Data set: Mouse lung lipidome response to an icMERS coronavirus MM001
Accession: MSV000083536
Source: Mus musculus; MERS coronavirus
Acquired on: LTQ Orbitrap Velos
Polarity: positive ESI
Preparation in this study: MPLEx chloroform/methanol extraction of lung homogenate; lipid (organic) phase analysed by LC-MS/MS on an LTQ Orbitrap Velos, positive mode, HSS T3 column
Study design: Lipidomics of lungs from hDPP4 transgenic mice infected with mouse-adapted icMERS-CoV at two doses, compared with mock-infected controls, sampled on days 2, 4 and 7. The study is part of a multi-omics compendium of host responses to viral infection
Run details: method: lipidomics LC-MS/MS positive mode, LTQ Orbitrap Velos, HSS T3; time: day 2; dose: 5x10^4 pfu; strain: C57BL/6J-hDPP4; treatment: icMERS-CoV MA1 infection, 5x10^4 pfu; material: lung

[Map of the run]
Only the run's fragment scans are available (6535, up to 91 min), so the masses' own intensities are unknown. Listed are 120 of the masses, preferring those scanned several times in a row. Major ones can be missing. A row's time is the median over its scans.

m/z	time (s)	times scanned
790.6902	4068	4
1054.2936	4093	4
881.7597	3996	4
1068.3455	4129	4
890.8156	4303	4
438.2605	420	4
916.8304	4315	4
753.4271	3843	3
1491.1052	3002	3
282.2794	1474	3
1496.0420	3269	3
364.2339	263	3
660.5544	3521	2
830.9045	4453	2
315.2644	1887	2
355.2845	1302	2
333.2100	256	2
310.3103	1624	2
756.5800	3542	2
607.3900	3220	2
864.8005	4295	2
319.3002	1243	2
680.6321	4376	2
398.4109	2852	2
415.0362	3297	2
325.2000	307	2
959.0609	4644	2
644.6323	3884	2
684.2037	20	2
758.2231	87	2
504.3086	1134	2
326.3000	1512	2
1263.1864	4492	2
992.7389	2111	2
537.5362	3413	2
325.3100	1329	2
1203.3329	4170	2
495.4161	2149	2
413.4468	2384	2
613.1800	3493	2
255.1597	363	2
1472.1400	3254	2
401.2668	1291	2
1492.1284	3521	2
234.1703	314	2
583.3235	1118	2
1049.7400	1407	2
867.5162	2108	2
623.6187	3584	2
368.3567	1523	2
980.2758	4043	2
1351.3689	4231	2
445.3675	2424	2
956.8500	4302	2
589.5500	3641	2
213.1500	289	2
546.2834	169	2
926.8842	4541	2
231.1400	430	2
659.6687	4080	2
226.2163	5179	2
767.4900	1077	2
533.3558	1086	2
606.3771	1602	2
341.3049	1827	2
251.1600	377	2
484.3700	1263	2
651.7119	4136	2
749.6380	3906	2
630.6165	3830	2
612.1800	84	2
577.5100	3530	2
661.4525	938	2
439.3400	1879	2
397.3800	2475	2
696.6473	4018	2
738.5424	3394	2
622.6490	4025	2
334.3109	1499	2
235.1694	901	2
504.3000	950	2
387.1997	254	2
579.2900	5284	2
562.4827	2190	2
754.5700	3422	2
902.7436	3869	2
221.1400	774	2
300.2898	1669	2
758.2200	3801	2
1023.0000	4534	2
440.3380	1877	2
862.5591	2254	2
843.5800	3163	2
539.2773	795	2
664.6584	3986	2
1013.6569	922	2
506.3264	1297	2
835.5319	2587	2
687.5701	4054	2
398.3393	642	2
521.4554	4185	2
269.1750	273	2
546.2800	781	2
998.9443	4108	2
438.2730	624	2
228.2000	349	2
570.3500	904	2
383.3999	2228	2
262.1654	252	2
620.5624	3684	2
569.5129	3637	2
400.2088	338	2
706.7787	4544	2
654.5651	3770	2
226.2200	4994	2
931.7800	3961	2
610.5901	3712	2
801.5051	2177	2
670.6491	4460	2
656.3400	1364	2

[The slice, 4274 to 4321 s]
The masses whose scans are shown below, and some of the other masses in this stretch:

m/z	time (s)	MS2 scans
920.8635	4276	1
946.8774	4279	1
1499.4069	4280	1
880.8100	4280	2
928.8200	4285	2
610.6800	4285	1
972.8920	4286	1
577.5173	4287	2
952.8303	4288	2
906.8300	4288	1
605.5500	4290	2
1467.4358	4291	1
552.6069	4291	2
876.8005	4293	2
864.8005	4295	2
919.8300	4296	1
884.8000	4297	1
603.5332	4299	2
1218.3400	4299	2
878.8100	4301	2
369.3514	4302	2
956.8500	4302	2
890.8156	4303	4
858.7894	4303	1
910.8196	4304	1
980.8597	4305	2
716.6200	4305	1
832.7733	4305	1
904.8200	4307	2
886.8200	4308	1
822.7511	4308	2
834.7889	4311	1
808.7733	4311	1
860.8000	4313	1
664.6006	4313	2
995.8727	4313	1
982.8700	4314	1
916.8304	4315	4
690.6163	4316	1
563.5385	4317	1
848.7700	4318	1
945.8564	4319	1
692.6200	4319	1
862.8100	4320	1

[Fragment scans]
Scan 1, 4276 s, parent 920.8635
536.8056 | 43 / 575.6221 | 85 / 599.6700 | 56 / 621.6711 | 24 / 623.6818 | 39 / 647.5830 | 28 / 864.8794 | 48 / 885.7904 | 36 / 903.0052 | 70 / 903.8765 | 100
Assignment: Best ion formula, uncertain: C58H114NO6+.

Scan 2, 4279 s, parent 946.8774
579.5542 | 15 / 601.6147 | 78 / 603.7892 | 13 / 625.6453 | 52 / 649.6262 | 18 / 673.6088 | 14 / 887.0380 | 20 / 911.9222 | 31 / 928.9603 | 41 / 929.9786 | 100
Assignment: Ion formula C60H116NO6+; adduct and structure open.

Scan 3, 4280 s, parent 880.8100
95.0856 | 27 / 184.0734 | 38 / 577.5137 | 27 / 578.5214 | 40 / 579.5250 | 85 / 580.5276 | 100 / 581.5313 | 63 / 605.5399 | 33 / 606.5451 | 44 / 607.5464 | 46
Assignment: Fragments with one fitting formula: 95.0856 C7H11+. No confident formula. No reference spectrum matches.

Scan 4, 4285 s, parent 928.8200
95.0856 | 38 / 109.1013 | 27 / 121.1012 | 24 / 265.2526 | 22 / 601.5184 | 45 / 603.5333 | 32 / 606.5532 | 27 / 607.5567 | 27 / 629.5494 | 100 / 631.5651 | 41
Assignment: Fragments with one fitting formula: 121.1012 C9H13+, 109.1013 C8H13+, 95.0856 C7H11+. No confident formula. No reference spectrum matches.

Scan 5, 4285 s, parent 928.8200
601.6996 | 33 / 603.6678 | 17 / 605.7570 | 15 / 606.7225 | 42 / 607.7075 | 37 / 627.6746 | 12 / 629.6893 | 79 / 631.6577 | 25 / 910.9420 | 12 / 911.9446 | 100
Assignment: Best ion formula, uncertain: C59H108NO6+. What was isolated is the M+2 isotope of that ion.

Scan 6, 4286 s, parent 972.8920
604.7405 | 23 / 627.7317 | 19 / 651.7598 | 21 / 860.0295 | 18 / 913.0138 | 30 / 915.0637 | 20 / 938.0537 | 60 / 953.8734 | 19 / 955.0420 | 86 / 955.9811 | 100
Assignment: Best ion formula, uncertain: C62H118NO6+.

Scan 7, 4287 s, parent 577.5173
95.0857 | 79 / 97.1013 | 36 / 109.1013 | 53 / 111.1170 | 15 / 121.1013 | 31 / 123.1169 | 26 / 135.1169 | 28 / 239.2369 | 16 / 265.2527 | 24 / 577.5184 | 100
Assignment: Ion formula C37H69O4+; adduct and structure open. Likely class: Glycerolipids.
Fragment ions: m/z 95.0857 C7H11+; m/z 97.1013 C7H13+; m/z 109.1013 C8H13+; m/z 111.1170 C8H15+; m/z 121.1013 C9H13+; m/z 123.1169 C9H15+; m/z 135.1169 C10H15+; m/z 239.2369 C16H31O+; m/z 265.2527 C18H33O+; m/z 577.5184 C37H69O4+ precursor

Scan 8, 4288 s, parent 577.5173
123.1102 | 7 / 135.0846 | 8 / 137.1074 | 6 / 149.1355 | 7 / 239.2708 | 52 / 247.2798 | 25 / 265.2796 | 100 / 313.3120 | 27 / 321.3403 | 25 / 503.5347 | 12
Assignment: Ion formula C37H69O4+; adduct and structure open. This scan alone may not settle the call.

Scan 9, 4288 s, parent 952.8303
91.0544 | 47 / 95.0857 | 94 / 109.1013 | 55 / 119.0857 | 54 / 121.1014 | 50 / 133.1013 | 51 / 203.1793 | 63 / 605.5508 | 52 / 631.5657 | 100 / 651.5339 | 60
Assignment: Level 3: TG 58:6 | C61H106O6 | [M+NH4]+.
Fragment ions: m/z 91.0544 C7H7+; m/z 95.0857 C7H11+; m/z 109.1013 C8H13+; m/z 119.0857 C9H11+; m/z 121.1014 C9H13+; m/z 133.1013 C10H13+; m/z 203.1793 C15H23+; m/z 605.5508 C39H73O4+; m/z 631.5657 C41H75O4+; m/z 651.5339 C43H71O4+

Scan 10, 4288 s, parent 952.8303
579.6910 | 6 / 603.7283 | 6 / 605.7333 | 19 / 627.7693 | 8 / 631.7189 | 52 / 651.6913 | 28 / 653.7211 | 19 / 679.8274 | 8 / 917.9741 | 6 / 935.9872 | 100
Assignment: Best ion formula, uncertain: C61H110NO6+.

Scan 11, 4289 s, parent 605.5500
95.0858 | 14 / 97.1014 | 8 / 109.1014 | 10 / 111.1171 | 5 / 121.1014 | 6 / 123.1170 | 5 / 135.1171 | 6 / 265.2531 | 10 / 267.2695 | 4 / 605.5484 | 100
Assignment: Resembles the [M+H-H2O]+ spectrum of DG 34:1 (m/z 577.5190); the precursor differs by +C2H4. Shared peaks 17, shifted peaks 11. That gives C39H73O4+. The scaffold is a hypothesis.
Fragment ions: m/z 95.0858 C7H11+; m/z 97.1014 C7H13+; m/z 109.1014 C8H13+; m/z 111.1171 C8H15+; m/z 121.1014 C9H13+; m/z 123.1170 C9H15+; m/z 135.1171 C10H15+; m/z 265.2531 C18H33O+; m/z 267.2695 C18H35O+; m/z 605.5484 C39H73O4+ precursor

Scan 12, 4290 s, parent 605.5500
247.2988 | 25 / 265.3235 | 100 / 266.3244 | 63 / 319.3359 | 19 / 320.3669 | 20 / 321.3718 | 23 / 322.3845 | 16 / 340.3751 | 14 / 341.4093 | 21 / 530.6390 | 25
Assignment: Ion formula C39H73O4+; adduct and structure open. This scan alone may not settle the call.

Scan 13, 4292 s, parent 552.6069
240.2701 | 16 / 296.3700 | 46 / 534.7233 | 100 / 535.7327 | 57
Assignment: Best ion formula, uncertain: C37H78NO+.

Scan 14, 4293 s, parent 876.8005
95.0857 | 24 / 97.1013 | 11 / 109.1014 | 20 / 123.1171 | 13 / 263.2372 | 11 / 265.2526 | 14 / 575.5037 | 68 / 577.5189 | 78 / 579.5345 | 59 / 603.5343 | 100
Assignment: [M+NH4]+ of TG 52:2, C55H102O6 (rule-based lipid annotation).
Fragment ions: m/z 95.0857 C7H11+; m/z 97.1013 C7H13+; m/z 109.1014 C8H13+; m/z 123.1171 C9H15+; m/z 263.2372 C18H31O+; m/z 265.2526 C18H33O+; m/z 575.5037 C37H67O4+; m/z 577.5189 C37H69O4+; m/z 579.5345 C37H71O4+; m/z 603.5343 C39H71O4+

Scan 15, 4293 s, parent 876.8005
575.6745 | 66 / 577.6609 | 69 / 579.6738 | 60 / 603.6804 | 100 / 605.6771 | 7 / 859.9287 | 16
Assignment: Best ion formula, uncertain: C55H106NO6+.
Fragment ions: m/z 577.6609 C41H85+; m/z 603.6804 C43H87+

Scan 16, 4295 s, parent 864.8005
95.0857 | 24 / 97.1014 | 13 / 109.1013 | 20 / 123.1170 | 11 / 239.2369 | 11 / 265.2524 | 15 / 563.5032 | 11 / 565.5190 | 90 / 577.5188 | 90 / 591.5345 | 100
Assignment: Level 3: TG 51:1 | C54H102O6 | [M+NH4]+. Only the total of carbons and double bonds is known.
Fragment ions: m/z 95.0857 C7H11+; m/z 97.1014 C7H13+; m/z 109.1013 C8H13+; m/z 123.1170 C9H15+; m/z 239.2369 C16H31O+; m/z 265.2524 C18H33O+; m/z 563.5032 C36H67O4+; m/z 565.5190 C36H69O4+; m/z 577.5188 C37H69O4+; m/z 591.5345 C38H71O4+

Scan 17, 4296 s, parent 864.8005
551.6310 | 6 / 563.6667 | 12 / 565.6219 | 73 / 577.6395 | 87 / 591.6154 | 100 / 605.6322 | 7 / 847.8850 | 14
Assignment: Ion formula C54H106NO6+; adduct and structure open. This scan alone may not settle the call.

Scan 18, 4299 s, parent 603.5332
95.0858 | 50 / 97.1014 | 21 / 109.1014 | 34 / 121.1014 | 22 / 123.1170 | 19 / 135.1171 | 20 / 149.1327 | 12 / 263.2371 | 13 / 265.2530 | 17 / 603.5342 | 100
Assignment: Ion formula C39H71O4+; adduct and structure open. Likely class: Glycerolipids.
Fragment ions: m/z 95.0858 C7H11+; m/z 97.1014 C7H13+; m/z 109.1014 C8H13+; m/z 121.1014 C9H13+; m/z 123.1170 C9H15+; m/z 135.1171 C10H15+; m/z 149.1327 C11H17+; m/z 263.2371 C18H31O+; m/z 265.2530 C18H33O+; m/z 603.5342 C39H71O4+ precursor

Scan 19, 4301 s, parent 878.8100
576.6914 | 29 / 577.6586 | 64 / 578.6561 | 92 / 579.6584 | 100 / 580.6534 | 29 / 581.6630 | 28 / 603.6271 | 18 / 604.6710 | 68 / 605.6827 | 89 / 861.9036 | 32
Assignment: Best ion formula, uncertain: C55H106NO6+. What was isolated is the M+2 isotope of that ion.

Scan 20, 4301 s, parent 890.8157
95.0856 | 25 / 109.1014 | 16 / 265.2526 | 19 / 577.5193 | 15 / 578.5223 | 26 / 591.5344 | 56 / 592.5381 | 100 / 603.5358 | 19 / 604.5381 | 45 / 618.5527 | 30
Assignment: [M+NH4]+ of TG 53:2, C56H104O6 (rule-based lipid annotation). Sum composition; the individual chains are not resolved.
Fragment ions: m/z 95.0856 C7H11+; m/z 109.1014 C8H13+; m/z 265.2526 C18H33O+; m/z 577.5193 C37H69O4+; m/z 591.5344 C38H71O4+; m/z 603.5358 C39H71O4+

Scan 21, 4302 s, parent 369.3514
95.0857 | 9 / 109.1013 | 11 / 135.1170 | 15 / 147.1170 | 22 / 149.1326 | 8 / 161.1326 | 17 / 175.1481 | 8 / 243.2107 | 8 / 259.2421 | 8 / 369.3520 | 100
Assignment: Ion formula C27H45+; adduct and structure open. Likely class: Steroids and steroid derivatives.
Fragment ions: m/z 95.0857 C7H11+; m/z 109.1013 C8H13+; m/z 135.1170 C10H15+; m/z 147.1170 C11H15+; m/z 149.1326 C11H17+; m/z 161.1326 C12H17+; m/z 175.1481 C13H19+ (C14H26 lost); m/z 243.2107 C18H27+ (C9H18 lost); m/z 259.2421 C19H31+ (C8H14 lost); m/z 369.3520 C27H45+ precursor

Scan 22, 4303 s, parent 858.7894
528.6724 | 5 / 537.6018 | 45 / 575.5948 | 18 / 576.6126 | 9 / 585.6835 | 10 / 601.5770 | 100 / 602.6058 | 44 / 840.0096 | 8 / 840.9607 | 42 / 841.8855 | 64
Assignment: Best ion formula, uncertain: C55H104NO5+.

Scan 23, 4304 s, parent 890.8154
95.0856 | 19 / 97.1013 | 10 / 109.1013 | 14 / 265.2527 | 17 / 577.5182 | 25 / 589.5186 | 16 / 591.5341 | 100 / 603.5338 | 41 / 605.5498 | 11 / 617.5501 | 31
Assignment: triacylglycerol; TG 53:2; C56H104O6; [M+NH4]+.
Fragment ions: m/z 95.0856 C7H11+; m/z 97.1013 C7H13+; m/z 109.1013 C8H13+; m/z 265.2527 C18H33O+; m/z 577.5182 C37H69O4+; m/z 589.5186 C38H69O4+; m/z 591.5341 C38H71O4+; m/z 603.5338 C39H71O4+; m/z 605.5498 C39H73O4+; m/z 617.5501 C40H73O4+

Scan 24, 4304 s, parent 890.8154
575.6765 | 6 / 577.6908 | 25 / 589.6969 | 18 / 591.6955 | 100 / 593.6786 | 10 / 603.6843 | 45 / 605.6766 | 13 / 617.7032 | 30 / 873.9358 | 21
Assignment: Ion formula C56H108NO6+; adduct and structure open. This scan alone may not settle the call.

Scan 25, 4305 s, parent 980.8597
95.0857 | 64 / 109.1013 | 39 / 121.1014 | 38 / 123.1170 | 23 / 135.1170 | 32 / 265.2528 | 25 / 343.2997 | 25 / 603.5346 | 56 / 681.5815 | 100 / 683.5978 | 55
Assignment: Lipid: TG 60:6 (C63H110O6, [M+NH4]+).
Fragment ions: m/z 95.0857 C7H11+; m/z 109.1013 C8H13+; m/z 121.1014 C9H13+; m/z 123.1170 C9H15+; m/z 135.1170 C10H15+; m/z 265.2528 C18H33O+; m/z 343.2997 C24H39O+; m/z 603.5346 C39H71O4+; m/z 681.5815 C45H77O4+; m/z 683.5978 C45H79O4+

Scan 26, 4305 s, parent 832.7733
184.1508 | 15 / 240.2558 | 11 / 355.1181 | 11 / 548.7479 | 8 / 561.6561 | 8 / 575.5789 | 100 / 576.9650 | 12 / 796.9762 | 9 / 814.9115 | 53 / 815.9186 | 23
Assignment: Best ion formula, uncertain: C53H102NO5+.

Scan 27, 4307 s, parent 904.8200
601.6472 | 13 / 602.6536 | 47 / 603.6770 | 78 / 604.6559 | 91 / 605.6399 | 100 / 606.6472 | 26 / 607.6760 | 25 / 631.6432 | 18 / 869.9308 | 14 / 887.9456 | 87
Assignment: Best ion formula, uncertain: C57H108NO6+. What was isolated is the M+2 isotope of that ion.

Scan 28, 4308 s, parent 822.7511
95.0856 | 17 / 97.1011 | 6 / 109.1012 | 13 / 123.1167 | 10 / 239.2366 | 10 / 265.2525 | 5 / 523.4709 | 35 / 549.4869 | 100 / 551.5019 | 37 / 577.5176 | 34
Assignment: triacylglycerol; TG 48:1; C51H96O6; [M+NH4]+.
Fragment ions: m/z 95.0856 C7H11+; m/z 97.1011 C7H13+; m/z 109.1012 C8H13+; m/z 123.1167 C9H15+; m/z 239.2366 C16H31O+; m/z 265.2525 C18H33O+; m/z 523.4709 C33H63O4+; m/z 549.4869 C35H65O4+; m/z 551.5019 C35H67O4+; m/z 577.5176 C37H69O4+

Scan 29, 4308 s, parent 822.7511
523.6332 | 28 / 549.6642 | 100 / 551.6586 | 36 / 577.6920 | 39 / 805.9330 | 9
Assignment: Ion formula C51H100NO6+; adduct and structure open. This scan alone may not settle the call.

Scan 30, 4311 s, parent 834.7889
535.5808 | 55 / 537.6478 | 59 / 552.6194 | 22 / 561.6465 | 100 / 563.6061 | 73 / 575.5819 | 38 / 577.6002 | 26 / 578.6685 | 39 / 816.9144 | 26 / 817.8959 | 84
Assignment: Best ion formula, uncertain: C53H104NO5+.

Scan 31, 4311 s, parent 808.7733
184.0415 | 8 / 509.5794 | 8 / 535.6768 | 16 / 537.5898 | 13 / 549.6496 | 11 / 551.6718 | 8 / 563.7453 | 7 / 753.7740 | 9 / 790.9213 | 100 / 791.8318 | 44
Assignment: Best ion formula, uncertain: C51H102NO5+.

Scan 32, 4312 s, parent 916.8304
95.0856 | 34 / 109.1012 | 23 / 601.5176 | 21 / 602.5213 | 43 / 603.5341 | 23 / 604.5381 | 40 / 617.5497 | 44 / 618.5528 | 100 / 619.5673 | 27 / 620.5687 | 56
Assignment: Lipid: TG 55:3 (C58H106O6, [M+NH4]+). Sum composition; the individual chains are not resolved.
Fragment ions: m/z 95.0856 C7H11+; m/z 109.1012 C8H13+; m/z 601.5176 C39H69O4+; m/z 603.5341 C39H71O4+; m/z 617.5497 C40H73O4+; m/z 619.5673 C40H75O4+

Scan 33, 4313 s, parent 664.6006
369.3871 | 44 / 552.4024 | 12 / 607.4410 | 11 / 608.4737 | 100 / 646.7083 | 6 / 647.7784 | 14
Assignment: Likely inorganic or metal-containing ion. This scan alone may not settle the call.

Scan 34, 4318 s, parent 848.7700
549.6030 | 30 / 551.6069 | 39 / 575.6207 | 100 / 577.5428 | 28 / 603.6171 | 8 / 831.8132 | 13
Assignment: Best ion formula, uncertain: C53H102NO6+.

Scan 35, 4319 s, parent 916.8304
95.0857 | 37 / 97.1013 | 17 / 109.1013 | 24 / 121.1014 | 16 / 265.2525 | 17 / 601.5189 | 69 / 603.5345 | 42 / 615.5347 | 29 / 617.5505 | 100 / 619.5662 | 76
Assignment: [M+NH4]+ of TG 55:3, C58H106O6 (rule-based lipid annotation).
Fragment ions: m/z 95.0857 C7H11+; m/z 97.1013 C7H13+; m/z 109.1013 C8H13+; m/z 121.1014 C9H13+; m/z 265.2525 C18H33O+; m/z 601.5189 C39H69O4+; m/z 603.5345 C39H71O4+; m/z 615.5347 C40H71O4+; m/z 617.5505 C40H73O4+; m/z 619.5662 C40H75O4+

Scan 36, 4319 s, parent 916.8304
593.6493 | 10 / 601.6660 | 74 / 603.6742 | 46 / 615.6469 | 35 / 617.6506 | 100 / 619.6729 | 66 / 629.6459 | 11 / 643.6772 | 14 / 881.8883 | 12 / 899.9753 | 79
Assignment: Best ion formula, uncertain: C58H110NO6+.
Fragment ions: m/z 601.6660 C43H85+; m/z 615.6469 C43H83O+; m/z 619.6729 C43H87O+; m/z 643.6772 C45H87O+

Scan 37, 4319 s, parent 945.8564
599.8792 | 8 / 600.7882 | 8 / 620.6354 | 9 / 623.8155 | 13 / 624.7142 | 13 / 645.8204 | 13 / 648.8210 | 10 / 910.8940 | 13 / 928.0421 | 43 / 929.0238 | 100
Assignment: Best ion formula, uncertain: C59H113N2O6+. This ion alone may not settle the call. Some main peaks are unassigned, so the spectrum may be mixed.

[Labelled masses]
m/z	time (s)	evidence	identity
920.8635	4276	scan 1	tentatively C58H114NO6+
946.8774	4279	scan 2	probably C60H116NO6+
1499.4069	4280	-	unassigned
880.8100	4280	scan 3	unassigned
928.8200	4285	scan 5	perhaps an isotope peak of C59H108NO6+
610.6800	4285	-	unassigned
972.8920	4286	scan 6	tentatively C62H118NO6+
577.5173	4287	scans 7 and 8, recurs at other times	C37H69O4+ (perhaps background, or a peak's tail)
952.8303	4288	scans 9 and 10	TG 58:6, C61H106O6 [M+NH4]+
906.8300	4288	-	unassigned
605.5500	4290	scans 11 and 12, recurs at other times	C39H73O4+ (perhaps background, or a peak's tail)
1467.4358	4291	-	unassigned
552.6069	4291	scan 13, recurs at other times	tentatively C37H78NO+ (perhaps background, or a peak's tail)
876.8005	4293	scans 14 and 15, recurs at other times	TG 52:2, C55H102O6 [M+NH4]+ (perhaps background, or a peak's tail)
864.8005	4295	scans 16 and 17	TG 51:1, C54H102O6 [M+NH4]+
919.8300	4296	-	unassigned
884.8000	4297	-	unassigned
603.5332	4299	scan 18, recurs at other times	C39H71O4+ (perhaps background, or a peak's tail)
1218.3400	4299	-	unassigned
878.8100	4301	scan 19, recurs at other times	perhaps an isotope peak of C55H106NO6+ (perhaps background, or a peak's tail)
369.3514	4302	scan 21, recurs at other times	C27H45+ (perhaps background, or a peak's tail)
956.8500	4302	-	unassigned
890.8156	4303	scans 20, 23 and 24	TG 53:2, C56H104O6 [M+NH4]+
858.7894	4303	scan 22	tentatively C55H104NO5+
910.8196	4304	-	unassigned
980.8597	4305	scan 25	TG 60:6, C63H110O6 [M+NH4]+
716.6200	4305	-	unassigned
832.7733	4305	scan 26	tentatively C53H102NO5+
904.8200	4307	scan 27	perhaps an isotope peak of C57H108NO6+
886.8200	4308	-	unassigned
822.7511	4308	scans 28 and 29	TG 48:1, C51H96O6 [M+NH4]+
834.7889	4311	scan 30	tentatively C53H104NO5+
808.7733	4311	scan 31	tentatively C51H102NO5+
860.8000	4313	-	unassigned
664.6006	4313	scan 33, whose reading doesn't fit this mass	unassigned
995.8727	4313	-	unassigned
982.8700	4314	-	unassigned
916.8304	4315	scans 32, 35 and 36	TG 55:3, C58H106O6 [M+NH4]+
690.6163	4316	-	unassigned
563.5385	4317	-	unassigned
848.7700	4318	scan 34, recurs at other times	tentatively C53H102NO6+ (perhaps background, or a peak's tail)
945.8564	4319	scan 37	tentatively C59H113N2O6+ (the spectrum may be mixed)
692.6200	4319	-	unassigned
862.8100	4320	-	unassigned